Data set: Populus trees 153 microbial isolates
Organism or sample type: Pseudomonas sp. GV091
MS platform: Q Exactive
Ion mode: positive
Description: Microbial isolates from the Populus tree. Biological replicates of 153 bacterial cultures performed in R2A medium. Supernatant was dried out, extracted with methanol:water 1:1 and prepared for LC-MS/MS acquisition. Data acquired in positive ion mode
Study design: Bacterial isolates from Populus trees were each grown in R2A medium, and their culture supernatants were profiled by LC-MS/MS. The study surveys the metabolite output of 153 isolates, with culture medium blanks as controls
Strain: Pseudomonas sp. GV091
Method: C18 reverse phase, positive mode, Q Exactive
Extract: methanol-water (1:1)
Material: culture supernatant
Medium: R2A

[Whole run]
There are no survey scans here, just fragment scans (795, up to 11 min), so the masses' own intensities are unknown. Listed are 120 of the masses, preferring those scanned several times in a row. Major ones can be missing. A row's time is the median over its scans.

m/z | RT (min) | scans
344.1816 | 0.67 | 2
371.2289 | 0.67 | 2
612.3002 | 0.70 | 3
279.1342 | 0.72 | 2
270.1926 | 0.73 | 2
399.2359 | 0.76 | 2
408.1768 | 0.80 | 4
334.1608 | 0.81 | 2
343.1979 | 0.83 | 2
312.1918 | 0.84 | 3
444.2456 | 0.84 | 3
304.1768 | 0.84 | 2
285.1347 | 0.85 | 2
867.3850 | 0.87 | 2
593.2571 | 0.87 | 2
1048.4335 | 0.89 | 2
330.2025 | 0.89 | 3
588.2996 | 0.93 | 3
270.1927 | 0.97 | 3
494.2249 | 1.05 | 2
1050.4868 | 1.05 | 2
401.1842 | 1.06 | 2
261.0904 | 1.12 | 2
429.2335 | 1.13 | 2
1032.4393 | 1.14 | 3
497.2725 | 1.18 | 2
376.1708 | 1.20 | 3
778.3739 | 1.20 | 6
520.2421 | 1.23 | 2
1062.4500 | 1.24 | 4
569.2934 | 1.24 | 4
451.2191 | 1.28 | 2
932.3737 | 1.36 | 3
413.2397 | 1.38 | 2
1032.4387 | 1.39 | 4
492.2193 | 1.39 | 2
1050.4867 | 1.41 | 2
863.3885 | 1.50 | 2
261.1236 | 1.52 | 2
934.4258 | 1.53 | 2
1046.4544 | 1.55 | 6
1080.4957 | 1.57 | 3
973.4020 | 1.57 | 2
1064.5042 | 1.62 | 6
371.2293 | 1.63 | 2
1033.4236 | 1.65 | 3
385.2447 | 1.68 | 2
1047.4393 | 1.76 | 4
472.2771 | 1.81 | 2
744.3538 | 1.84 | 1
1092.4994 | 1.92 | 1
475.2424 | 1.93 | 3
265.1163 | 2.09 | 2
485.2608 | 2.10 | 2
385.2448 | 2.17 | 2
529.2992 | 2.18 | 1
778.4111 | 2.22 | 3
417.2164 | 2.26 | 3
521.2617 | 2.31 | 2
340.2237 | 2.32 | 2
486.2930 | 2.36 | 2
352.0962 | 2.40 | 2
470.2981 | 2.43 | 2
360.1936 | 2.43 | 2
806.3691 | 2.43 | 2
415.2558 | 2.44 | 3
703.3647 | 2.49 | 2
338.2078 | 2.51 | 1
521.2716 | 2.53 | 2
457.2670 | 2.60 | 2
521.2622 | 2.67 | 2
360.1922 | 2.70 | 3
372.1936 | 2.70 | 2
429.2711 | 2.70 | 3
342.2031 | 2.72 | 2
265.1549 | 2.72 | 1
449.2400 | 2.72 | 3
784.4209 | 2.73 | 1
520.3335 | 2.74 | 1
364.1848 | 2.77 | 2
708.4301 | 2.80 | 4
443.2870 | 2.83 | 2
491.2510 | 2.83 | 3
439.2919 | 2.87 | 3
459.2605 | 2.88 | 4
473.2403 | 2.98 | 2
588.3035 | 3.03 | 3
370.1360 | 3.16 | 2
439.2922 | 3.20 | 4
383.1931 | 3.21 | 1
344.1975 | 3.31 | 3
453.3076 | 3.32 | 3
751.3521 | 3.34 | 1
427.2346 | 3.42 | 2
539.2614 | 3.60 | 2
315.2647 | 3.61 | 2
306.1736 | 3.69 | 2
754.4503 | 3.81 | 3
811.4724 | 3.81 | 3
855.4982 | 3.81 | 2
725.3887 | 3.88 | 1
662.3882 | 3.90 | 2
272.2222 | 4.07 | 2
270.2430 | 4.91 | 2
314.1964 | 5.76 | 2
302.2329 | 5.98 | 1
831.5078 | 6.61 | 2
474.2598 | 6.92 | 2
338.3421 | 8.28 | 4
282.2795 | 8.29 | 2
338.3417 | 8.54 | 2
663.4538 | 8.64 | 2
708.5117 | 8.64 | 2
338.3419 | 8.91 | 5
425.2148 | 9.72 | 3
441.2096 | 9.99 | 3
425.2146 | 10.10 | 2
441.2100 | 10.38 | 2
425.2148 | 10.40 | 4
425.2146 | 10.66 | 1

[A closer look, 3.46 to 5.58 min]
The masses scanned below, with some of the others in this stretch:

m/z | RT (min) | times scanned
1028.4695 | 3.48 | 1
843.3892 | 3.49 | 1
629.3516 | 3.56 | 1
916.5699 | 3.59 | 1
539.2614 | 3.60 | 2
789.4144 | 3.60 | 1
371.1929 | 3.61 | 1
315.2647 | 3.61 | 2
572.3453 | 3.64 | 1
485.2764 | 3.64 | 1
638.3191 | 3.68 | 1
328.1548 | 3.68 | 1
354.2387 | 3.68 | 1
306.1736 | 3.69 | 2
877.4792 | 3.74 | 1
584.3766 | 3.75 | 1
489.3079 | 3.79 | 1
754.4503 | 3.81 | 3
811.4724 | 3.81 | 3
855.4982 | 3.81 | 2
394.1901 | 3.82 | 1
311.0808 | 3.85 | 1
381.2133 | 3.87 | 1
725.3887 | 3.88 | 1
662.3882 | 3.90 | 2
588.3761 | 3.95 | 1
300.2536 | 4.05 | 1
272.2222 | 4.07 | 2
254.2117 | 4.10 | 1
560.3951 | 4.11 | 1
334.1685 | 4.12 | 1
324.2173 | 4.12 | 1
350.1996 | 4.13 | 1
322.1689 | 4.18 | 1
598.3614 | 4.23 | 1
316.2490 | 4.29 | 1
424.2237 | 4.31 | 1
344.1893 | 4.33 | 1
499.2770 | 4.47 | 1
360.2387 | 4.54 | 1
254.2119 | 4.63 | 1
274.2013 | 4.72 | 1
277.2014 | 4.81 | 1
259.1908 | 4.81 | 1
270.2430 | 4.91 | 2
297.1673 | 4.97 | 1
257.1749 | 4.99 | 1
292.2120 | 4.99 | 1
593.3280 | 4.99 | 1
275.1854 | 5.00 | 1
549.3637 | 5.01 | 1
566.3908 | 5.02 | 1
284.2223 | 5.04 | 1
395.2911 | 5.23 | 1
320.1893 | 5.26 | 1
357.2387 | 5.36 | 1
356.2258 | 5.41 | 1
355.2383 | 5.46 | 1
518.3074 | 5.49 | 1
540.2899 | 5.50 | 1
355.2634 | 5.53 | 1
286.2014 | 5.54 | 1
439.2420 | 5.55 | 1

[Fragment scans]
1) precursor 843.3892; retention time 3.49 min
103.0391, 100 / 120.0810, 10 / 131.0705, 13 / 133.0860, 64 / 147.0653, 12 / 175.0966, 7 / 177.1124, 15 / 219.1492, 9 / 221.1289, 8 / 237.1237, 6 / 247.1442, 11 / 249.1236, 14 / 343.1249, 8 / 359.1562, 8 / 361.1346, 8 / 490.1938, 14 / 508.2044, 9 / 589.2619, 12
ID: Fragments with one fitting formula: 147.0653 C6H11O4+, 133.0860 C6H13O3+, 131.0705 C6H11O3+, 120.0810 C8H10N+, 103.0391 C4H7O3+.

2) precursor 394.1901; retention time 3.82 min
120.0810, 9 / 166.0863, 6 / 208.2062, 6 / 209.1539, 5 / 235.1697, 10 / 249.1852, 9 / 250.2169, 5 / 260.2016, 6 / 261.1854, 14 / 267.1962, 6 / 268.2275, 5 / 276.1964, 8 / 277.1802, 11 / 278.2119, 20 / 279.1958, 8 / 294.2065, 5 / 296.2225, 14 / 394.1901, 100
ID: Fragments with one fitting formula: 120.0810 C8H10N+. Tentative formulas, best first: C17H34NO5P2+, score 0.11.

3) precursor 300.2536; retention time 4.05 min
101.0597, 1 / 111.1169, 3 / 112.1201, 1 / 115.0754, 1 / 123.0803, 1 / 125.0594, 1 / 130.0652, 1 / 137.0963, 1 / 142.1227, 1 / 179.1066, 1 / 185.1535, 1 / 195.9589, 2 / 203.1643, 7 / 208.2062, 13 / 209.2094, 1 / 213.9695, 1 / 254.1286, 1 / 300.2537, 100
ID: Tentative formulas, best first: C17H34NO3+, score 0.84. If right, neutral C17H33NO3, [M+H]+. Assuming C17H34NO3+: assigned product ions: 208.2062 C14H26N+, 203.1643 C11H23O3+.

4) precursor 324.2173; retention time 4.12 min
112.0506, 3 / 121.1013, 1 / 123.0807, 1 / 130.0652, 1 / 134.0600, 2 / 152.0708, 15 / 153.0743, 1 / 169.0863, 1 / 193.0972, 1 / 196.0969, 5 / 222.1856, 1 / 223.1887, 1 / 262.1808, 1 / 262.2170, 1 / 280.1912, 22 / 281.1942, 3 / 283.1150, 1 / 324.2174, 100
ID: Assigned ions: 280.1912 C16H26NO3+, 152.0708 C8H10NO2+. Tentative composition C18H30NO4+.

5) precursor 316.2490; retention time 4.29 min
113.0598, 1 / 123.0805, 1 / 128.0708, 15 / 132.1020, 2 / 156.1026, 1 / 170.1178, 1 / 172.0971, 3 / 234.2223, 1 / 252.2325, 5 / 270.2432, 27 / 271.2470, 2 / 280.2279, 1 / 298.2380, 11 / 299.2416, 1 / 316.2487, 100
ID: Fragments: 298.2380 C17H32NO3+, 270.2432 C16H32NO2+, 252.2325 C16H30NO+, 172.0971 C8H14NO3+, 132.1020 C6H14NO2+, 128.0708 C6H10NO2+. Ion formula C17H34NO4+; adduct and structure open. Likely class: Carboxylic acids and derivatives.

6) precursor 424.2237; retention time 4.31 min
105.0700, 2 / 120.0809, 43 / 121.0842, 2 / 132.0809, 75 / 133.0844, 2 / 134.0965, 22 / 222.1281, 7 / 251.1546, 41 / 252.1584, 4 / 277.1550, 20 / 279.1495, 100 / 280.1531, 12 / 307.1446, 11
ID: Peaks explained: 279.1495 C18H19N2O+, 132.0809 C9H10N+. C24H30N3O4+; most likely C24H29N3O4 as [M+H]+. No structure assigned. Likely class: Carboxylic acids and derivatives.

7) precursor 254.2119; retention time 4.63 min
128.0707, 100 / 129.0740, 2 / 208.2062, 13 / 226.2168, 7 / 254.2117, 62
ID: Peaks explained: 226.2168 C14H28NO+, 208.2062 C14H26N+, 128.0707 C6H10NO2+. Ion formula C15H28NO2+; adduct and structure open.

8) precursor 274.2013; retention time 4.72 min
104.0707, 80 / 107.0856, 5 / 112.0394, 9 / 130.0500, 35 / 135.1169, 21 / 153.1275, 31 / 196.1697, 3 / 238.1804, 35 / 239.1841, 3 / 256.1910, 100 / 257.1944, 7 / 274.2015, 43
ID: Peaks explained: 256.1910 C14H26NO3+, 238.1804 C14H24NO2+, 153.1275 C10H17O+, 135.1169 C10H15+, 130.0500 C5H8NO3+, 104.0707 C4H10NO2+. C14H28NO4+; most likely C14H27NO4 as [M+H]+. No structure assigned.
Chance of each structure for C14H27NO4 [M+H]+:
- 3-hydroxydecanoyl GABA, CCCCCCCC(O)CC(=O)NCCCC(=O)O (in silico), p=0.11
- not listed, p=0.89

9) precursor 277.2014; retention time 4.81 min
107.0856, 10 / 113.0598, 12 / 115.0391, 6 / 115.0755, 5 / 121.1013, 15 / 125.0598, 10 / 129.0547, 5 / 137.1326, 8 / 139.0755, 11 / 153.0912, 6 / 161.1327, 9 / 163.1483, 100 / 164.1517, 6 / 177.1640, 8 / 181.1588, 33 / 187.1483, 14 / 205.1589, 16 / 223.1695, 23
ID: Fragments: 223.1695 C14H23O2+, 205.1589 C14H21O+, 187.1483 C14H19+, 181.1588 C12H21O+, 163.1483 C12H19+, 121.1013 C9H13+. C14H29O5+; most likely C14H28O5 as [M+H]+. No structure assigned.

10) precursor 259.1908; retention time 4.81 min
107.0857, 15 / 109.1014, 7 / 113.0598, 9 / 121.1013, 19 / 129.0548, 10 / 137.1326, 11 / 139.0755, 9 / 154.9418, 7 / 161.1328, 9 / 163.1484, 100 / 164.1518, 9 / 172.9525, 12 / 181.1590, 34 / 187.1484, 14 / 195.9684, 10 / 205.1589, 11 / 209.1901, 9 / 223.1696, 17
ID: Appears at about the same time as scan 9, and the two masses fit one molecule, C14H28O5, as [M+H]+ there and [M+H-H2O]+ here. The ion is then C14H27O4+.

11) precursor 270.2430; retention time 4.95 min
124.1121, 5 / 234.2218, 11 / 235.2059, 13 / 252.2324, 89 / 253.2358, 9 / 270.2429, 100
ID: C16H32NO2+; most likely C16H31NO2 as [M+H]+. No structure assigned.
Chance of each structure for C16H31NO2 [M+H]+:
- CCCCCCCC1CC(O)CC2(CCCCN2)O1 (in silico), p=0.12
- not listed, p=0.88

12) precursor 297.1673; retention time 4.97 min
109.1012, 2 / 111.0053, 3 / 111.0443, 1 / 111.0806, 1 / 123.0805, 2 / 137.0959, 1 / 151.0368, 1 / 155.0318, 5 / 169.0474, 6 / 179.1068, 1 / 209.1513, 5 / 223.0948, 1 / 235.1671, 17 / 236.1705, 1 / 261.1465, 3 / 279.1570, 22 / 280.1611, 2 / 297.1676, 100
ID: Fragment formulas: 279.1570 C14H24NaO4+, 235.1671 C13H24NaO2+, 209.1513 C11H22NaO2+, 169.0474 C6H10NaO4+, 155.0318 C5H8NaO4+, 111.0053 C3H4NaO3+. C14H26NaO5+; most likely C14H26O5 as [M+Na]+. No structure assigned.

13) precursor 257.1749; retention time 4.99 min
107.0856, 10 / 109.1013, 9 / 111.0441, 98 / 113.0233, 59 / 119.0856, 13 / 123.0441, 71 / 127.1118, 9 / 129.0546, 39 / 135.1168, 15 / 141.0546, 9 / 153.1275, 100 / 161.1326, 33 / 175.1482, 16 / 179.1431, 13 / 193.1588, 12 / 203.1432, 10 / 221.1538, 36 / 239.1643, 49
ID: Fragments: 153.1275 C10H17O+, 123.0441 C7H7O2+, 111.0441 C6H7O2+. C14H25O4+; most likely C14H24O4 as [M+H]+. No structure assigned.

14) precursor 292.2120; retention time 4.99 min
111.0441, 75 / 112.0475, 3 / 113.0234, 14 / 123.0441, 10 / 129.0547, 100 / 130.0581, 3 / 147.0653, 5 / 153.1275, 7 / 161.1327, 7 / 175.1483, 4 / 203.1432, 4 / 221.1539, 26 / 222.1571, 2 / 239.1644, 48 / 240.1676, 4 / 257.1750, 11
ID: Comes out with scan 12, and the two masses fit one molecule, C14H26O5, as [M+Na]+ there and [M+NH4]+ here. The ion is then C14H30NO5+.

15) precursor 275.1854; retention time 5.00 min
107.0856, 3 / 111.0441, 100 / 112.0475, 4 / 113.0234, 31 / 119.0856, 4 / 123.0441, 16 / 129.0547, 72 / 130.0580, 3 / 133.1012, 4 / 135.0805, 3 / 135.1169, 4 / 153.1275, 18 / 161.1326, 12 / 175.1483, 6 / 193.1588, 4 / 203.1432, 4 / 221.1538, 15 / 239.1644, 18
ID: Comes out with scan 12, and together they fit one molecule, C14H26O5, as [M+Na]+ there and [M+H]+ here. The ion is then C14H27O5+.

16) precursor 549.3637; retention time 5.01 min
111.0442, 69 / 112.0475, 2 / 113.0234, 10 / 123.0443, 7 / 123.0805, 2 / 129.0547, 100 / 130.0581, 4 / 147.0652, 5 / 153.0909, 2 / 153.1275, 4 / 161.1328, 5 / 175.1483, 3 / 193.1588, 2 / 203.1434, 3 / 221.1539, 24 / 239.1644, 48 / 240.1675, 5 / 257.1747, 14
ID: Assigned product ions: 257.1747 C14H25O4+, 239.1644 C14H23O3+, 221.1539 C14H21O2+, 129.0547 C6H9O3+, 113.0234 C5H5O3+, 111.0442 C6H7O2+. Ion formula C28H53O10+; adduct and structure open.

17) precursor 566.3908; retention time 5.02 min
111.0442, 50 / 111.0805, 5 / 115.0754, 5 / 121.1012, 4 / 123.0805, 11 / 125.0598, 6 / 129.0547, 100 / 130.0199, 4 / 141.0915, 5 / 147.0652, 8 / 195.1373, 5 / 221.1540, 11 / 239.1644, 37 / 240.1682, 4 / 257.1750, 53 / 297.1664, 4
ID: Ion formula C28H56NO10+; adduct and structure open. Another ion of the same compound would help confirm this.

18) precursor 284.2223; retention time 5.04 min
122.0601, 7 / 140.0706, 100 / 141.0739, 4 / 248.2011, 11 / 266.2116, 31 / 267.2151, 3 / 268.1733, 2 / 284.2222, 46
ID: C16H30NO3+; most likely C16H29NO3 as [M+H]+. No structure assigned.

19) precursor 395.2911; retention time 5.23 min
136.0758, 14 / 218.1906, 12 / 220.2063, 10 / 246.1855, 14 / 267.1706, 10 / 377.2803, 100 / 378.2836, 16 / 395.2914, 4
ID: Assigned ions: 377.2803 C22H37N2O3+, 267.1706 C14H23N2O3+, 246.1855 C16H24NO+, 220.2063 C15H26N+, 218.1906 C15H24N+, 136.0758 C8H10NO+. Ion formula C22H39N2O4+; adduct and structure open. Likely class: Carboxylic acids and derivatives.

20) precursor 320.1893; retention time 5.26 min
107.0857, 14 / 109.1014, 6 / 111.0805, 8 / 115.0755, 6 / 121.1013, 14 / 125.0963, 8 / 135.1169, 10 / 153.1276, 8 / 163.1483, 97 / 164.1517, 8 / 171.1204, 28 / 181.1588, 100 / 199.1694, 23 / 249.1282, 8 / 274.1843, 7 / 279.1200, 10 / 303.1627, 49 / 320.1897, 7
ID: Fragment formulas: 181.1588 C12H21O+, 163.1483 C12H19+. Ion formula C15H30NO4S+; adduct and structure open. Likely class: Carboxylic acids and derivatives.

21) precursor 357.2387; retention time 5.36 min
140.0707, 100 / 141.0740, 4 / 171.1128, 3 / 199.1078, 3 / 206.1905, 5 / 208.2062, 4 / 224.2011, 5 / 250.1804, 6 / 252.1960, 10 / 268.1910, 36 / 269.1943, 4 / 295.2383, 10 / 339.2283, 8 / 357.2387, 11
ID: Fragment formulas: 295.2383 C17H31N2O2+, 268.1910 C15H26NO3+, 252.1960 C15H26NO2+, 140.0707 C7H10NO2+. C18H33N2O5+; most likely C18H32N2O5 as [M+H]+. No structure assigned. Likely class: Carboxylic acids and derivatives.

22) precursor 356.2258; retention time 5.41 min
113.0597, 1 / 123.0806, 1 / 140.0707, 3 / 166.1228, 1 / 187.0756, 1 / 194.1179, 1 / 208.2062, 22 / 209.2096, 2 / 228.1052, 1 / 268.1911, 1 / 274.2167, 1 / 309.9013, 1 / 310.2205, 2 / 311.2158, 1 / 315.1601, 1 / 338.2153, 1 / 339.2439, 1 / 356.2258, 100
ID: Tentative formulas, best first: C19H34NO3S+, score 0.84. If right, neutral C19H33NO3S, [M+H]+. Assuming C19H34NO3S+: assigned product ions: 338.2153 C19H32NO2S+, 310.2205 C18H32NOS+, 228.1052 C11H18NO2S+, 208.2062 C14H26N+, 140.0707 C7H10NO2+, 113.0597 C6H9O2+.

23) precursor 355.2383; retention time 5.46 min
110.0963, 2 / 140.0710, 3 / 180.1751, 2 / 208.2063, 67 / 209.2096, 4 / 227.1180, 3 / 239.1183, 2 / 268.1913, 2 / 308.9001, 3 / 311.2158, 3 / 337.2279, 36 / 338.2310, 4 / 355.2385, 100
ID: Fragments: 337.2279 C22H29N2O+, 227.1180 C14H15N2O+, 208.2063 C14H26N+. Ion formula C22H31N2O2+; adduct and structure open.

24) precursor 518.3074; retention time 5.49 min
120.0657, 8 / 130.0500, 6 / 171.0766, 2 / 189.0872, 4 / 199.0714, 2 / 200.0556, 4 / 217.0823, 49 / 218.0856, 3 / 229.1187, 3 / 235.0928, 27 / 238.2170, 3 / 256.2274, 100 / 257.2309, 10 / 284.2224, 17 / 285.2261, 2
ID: Fragment formulas: 284.2224 C16H30NO3+, 256.2274 C15H30NO2+, 235.0928 C8H15N2O6+, 217.0823 C8H13N2O5+, 130.0500 C5H8NO3+, 120.0657 C4H10NO3+. C24H44N3O9+; most likely C24H43N3O9 as [M+H]+. No structure assigned.
Chance of each structure for C24H43N3O9 [M+H]+:
- CCCCCCCC(O)CC(=O)NC(C(=O)NC(CC(=O)O)C(=O)NC(C(=O)O)C(C)O)C(C)CC (in silico), p=0.07
- CCCCCCCC(O)CC(=O)NC(CC(C)C)C(=O)NC(CC(=O)O)C(=O)NC(C(=O)O)C(C)O (in silico), p=0.03
- not listed, p=0.90

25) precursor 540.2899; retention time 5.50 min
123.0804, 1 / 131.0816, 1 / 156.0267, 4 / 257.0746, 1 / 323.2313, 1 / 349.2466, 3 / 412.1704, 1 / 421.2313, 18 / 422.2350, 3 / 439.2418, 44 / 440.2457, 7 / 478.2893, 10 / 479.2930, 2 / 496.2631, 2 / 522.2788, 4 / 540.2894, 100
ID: Elutes with scan 24, and together they fit one molecule, C24H43N3O9, as [M+H]+ there and [M+Na]+ here. So this ion is probably C24H43N3NaO9+.

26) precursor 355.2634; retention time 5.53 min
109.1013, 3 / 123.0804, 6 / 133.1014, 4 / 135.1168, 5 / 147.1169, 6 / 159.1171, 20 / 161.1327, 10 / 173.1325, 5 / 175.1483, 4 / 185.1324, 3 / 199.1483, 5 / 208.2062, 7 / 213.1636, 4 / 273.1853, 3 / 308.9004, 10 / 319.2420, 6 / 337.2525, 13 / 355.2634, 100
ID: Fragments: 337.2525 C24H33O+, 161.1327 C12H17+, 159.1171 C12H15+, 147.1169 C11H15+. Ion formula C24H35O2+; adduct and structure open. Likely class: Steroids and steroid derivatives.

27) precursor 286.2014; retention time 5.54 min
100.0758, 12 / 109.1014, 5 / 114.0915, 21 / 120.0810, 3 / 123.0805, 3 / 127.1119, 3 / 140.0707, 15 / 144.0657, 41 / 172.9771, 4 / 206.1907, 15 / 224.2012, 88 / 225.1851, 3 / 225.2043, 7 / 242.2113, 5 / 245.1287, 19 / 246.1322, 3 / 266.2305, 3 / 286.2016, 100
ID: Peaks explained: 224.2012 C14H26NO+, 144.0657 C6H10NO3+. Ion formula C15H28NO4+; adduct and structure open.

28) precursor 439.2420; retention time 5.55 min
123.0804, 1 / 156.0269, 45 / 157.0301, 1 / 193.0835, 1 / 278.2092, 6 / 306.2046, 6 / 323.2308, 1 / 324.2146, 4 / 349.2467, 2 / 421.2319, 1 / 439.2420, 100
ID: Assigned product ions: 306.2046 C16H29NNaO3+, 278.2092 C15H29NNaO2+, 156.0269 C4H7NNaO4+. C20H36N2NaO7+; most likely C20H36N2O7 as [M+Na]+. No structure assigned. Likely class: Carboxylic acids and derivatives.
Chance of each structure for C20H36N2O7 [M+Na]+:
- CCCCCCCC(O)CC(=O)NC(CC(C)C)C(=O)NC(CC(=O)O)C(=O)O (in silico), p=0.06
- CCCCCCCC(O)CC(=O)NC(C(=O)NC(CC(=O)O)C(=O)O)C(C)CC (in silico), p=0.05
- not listed, p=0.89

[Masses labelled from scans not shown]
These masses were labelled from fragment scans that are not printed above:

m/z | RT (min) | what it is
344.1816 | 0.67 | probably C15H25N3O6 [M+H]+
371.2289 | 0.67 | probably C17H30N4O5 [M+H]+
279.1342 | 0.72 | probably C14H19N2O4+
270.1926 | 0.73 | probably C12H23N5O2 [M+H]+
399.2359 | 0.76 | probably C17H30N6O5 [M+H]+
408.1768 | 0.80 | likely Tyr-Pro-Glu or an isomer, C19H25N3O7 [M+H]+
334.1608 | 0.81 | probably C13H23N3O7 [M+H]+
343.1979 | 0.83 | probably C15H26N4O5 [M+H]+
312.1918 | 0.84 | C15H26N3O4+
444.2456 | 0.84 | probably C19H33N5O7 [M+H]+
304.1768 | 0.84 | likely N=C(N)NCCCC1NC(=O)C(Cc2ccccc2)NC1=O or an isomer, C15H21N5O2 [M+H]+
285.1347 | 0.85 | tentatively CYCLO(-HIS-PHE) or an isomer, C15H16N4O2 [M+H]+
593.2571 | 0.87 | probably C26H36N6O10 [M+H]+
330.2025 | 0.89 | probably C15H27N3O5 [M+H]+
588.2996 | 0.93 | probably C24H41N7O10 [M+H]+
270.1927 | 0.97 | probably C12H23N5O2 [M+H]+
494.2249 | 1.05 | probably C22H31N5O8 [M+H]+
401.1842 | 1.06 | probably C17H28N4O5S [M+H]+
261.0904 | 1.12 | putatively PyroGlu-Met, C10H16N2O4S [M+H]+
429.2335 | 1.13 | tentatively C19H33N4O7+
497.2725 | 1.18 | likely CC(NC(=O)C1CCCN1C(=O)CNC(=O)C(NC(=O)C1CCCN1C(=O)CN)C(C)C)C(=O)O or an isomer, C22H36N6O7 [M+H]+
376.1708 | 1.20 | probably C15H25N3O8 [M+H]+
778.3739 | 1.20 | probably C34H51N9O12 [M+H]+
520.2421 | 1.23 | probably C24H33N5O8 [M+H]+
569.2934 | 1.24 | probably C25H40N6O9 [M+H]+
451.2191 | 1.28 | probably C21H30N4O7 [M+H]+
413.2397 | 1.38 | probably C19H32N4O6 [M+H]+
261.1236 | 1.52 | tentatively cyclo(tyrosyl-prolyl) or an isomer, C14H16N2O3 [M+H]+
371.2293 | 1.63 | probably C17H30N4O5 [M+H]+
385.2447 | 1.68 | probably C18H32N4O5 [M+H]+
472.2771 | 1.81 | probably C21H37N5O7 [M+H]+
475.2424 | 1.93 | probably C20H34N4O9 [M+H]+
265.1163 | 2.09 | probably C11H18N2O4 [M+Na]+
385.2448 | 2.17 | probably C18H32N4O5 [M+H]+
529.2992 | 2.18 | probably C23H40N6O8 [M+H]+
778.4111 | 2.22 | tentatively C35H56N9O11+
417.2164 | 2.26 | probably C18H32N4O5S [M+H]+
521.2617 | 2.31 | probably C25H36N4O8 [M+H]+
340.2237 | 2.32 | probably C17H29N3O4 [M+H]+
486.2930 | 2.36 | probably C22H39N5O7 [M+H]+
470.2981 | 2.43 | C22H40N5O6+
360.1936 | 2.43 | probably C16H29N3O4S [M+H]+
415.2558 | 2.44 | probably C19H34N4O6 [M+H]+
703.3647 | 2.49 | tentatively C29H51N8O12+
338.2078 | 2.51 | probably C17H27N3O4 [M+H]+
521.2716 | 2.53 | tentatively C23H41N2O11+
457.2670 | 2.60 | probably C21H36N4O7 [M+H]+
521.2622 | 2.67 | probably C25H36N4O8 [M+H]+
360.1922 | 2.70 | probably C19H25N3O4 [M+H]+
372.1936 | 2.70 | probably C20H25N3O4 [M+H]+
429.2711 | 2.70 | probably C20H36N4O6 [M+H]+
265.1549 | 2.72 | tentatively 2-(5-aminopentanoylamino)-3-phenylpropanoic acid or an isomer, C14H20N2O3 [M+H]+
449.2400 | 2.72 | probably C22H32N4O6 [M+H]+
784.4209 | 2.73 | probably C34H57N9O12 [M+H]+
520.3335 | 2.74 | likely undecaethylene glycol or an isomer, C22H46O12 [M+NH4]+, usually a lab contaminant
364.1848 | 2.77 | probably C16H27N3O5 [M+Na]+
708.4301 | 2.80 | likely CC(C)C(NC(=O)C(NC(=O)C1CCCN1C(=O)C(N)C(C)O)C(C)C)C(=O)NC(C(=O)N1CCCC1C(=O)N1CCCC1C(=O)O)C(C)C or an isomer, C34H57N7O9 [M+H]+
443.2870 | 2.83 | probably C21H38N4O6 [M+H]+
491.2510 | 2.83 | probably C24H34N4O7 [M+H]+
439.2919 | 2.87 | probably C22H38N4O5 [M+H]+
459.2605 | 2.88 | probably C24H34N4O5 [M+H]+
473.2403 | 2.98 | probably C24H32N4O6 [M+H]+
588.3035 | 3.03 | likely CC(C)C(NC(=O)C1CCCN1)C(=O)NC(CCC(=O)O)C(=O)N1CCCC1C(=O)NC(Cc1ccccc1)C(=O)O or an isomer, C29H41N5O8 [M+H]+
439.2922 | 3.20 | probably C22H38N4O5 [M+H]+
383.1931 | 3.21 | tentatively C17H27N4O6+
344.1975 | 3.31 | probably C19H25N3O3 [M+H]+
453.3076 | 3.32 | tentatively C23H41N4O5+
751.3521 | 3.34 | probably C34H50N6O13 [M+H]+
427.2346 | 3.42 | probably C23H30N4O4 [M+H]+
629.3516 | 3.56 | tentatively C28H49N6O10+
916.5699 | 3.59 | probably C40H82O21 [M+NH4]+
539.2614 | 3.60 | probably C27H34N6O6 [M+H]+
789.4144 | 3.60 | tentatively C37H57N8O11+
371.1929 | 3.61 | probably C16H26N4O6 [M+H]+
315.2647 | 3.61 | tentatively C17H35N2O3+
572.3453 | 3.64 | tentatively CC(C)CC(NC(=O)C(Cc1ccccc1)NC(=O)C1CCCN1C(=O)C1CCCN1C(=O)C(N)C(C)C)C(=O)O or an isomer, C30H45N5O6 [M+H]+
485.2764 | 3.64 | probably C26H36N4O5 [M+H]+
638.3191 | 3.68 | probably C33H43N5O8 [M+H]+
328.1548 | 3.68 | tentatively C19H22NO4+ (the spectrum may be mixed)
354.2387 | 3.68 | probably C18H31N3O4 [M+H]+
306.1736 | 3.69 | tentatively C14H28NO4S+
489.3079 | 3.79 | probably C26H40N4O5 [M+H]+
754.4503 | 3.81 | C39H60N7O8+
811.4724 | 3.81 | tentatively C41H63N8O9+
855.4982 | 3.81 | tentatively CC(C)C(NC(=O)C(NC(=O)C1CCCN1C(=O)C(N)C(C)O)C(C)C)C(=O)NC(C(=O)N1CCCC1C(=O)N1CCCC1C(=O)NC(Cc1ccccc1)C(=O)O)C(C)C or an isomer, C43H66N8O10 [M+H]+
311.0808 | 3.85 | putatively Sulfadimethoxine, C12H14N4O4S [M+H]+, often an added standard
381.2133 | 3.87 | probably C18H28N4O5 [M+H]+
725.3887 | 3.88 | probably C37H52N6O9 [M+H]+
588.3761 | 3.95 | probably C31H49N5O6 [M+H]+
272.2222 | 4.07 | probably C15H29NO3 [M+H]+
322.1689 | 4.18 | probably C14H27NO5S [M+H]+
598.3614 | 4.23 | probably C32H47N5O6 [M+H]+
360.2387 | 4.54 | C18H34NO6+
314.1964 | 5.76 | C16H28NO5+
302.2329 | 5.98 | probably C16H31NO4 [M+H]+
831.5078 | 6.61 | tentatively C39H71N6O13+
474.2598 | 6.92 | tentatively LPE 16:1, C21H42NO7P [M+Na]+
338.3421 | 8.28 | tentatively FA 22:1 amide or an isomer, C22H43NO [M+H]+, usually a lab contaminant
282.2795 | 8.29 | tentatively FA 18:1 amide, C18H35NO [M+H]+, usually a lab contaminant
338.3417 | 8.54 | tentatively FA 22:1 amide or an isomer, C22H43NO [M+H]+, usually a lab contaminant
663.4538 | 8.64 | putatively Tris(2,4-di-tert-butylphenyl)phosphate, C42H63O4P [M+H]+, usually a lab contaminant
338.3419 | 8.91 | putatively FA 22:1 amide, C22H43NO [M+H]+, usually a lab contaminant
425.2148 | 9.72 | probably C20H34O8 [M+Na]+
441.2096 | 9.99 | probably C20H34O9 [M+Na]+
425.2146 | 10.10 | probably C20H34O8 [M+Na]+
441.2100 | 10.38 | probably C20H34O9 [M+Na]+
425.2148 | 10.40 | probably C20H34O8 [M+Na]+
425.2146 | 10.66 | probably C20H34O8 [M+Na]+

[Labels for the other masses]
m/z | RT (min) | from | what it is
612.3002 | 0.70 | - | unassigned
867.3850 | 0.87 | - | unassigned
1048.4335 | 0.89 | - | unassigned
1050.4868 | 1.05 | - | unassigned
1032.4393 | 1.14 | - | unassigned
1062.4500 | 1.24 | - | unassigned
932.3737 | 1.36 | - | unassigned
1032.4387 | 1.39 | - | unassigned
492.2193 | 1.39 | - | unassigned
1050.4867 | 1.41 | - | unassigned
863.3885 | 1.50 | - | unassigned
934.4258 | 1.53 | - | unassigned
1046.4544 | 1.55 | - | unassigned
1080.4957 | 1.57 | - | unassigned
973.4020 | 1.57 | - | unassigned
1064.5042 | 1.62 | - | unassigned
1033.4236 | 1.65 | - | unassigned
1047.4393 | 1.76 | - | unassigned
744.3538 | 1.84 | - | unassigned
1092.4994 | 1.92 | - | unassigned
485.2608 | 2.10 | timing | probably [2M+H]+ of the molecule that gives 265.1163 (C11H18N2O4)
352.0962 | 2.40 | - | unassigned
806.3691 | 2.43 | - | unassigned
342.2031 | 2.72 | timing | probably [M+H]+ of the molecule that gives 364.1848 (C16H27N3O5)
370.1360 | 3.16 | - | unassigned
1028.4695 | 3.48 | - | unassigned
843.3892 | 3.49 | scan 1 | unassigned
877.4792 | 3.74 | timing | probably [M+Na]+ of the molecule that gives 855.4982 (C43H66N8O10)
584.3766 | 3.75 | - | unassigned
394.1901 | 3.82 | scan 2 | unassigned
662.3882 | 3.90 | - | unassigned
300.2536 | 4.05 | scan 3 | unassigned
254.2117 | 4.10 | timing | probably [M+H-H2O]+ of the molecule that gives 272.2222 (C15H29NO3)
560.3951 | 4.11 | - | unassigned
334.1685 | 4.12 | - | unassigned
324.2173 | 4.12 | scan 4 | tentatively C18H30NO4+
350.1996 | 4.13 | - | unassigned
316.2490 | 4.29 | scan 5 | C17H34NO4+
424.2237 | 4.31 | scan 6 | probably C24H29N3O4 [M+H]+
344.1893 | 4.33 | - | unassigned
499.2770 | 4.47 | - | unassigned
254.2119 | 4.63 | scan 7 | C15H28NO2+
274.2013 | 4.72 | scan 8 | probably C14H27NO4 [M+H]+
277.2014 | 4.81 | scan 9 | probably C14H28O5 [M+H]+
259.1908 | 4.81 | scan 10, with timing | probably [M+H-H2O]+ of the molecule that gives 277.2014 (C14H28O5)
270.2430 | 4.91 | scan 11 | probably C16H31NO2 [M+H]+
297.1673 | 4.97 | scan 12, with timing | probably [M+Na]+ of the molecule that gives 275.1854 (C14H26O5)
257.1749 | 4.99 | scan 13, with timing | probably [M+H-H2O]+ of the molecule that gives 275.1854 (C14H26O5)
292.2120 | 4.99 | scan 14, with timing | probably [M+NH4]+ of the molecule that gives 275.1854 (C14H26O5)
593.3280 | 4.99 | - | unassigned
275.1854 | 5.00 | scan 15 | probably C14H26O5 [M+H]+
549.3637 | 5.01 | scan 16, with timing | probably [2M+H]+ of the molecule that gives 275.1854 (C14H26O5)
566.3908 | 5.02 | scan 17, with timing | probably [2M+NH4]+ of the molecule that gives 275.1854 (C14H26O5)
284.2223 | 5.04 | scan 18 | probably C16H29NO3 [M+H]+
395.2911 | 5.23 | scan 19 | C22H39N2O4+
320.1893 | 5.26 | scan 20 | C15H30NO4S+
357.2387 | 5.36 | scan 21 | probably C18H32N2O5 [M+H]+
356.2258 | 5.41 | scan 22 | unassigned
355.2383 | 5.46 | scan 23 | C22H31N2O2+
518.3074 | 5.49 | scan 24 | probably C24H43N3O9 [M+H]+
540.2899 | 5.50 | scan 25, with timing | probably [M+Na]+ of the molecule that gives 518.3074 (C24H43N3O9)
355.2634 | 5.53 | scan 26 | C24H35O2+
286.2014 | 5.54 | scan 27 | C15H28NO4+
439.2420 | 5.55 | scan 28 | probably C20H36N2O7 [M+Na]+
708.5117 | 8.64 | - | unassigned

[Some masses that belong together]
- At 2.09 min, 2 masses probably come from one molecule, C11H18N2O4: 265.1163 [M+Na]+ and 485.2608 [2M+H]+.
- At 2.77 min, 2 masses probably come from one molecule, C16H27N3O5: 364.1848 [M+Na]+ and 342.2031 [M+H]+.
- At 3.81 min, 2 masses probably come from one molecule, tentatively CC(C)C(NC(=O)C(NC(=O)C1CCCN1C(=O)C(N)C(C)O)C(C)C)C(=O)NC(C(=O)N1CCCC1C(=O)N1CCCC1C(=O)NC(Cc1ccccc1)C(=O)O)C(C)C or an isomer (C43H66N8O10): 855.4982 [M+H]+ and 877.4792 [M+Na]+.
- At 4.07 min, 2 masses probably come from one molecule, C15H29NO3: 272.2222 [M+H]+ and 254.2117 [M+H-H2O]+.
- At 4.81 min, 2 masses probably come from one molecule, C14H28O5: 277.2014 [M+H]+ and 259.1908 [M+H-H2O]+.
- At 5.00 min, 6 masses probably come from one molecule, C14H26O5: 275.1854 [M+H]+, 297.1673 [M+Na]+, 292.2120 [M+NH4]+, 257.1749 [M+H-H2O]+, 549.3637 [2M+H]+ and 566.3908 [2M+NH4]+.
- At 5.49 min, 2 masses probably come from one molecule, C24H43N3O9: 518.3074 [M+H]+ and 540.2899 [M+Na]+.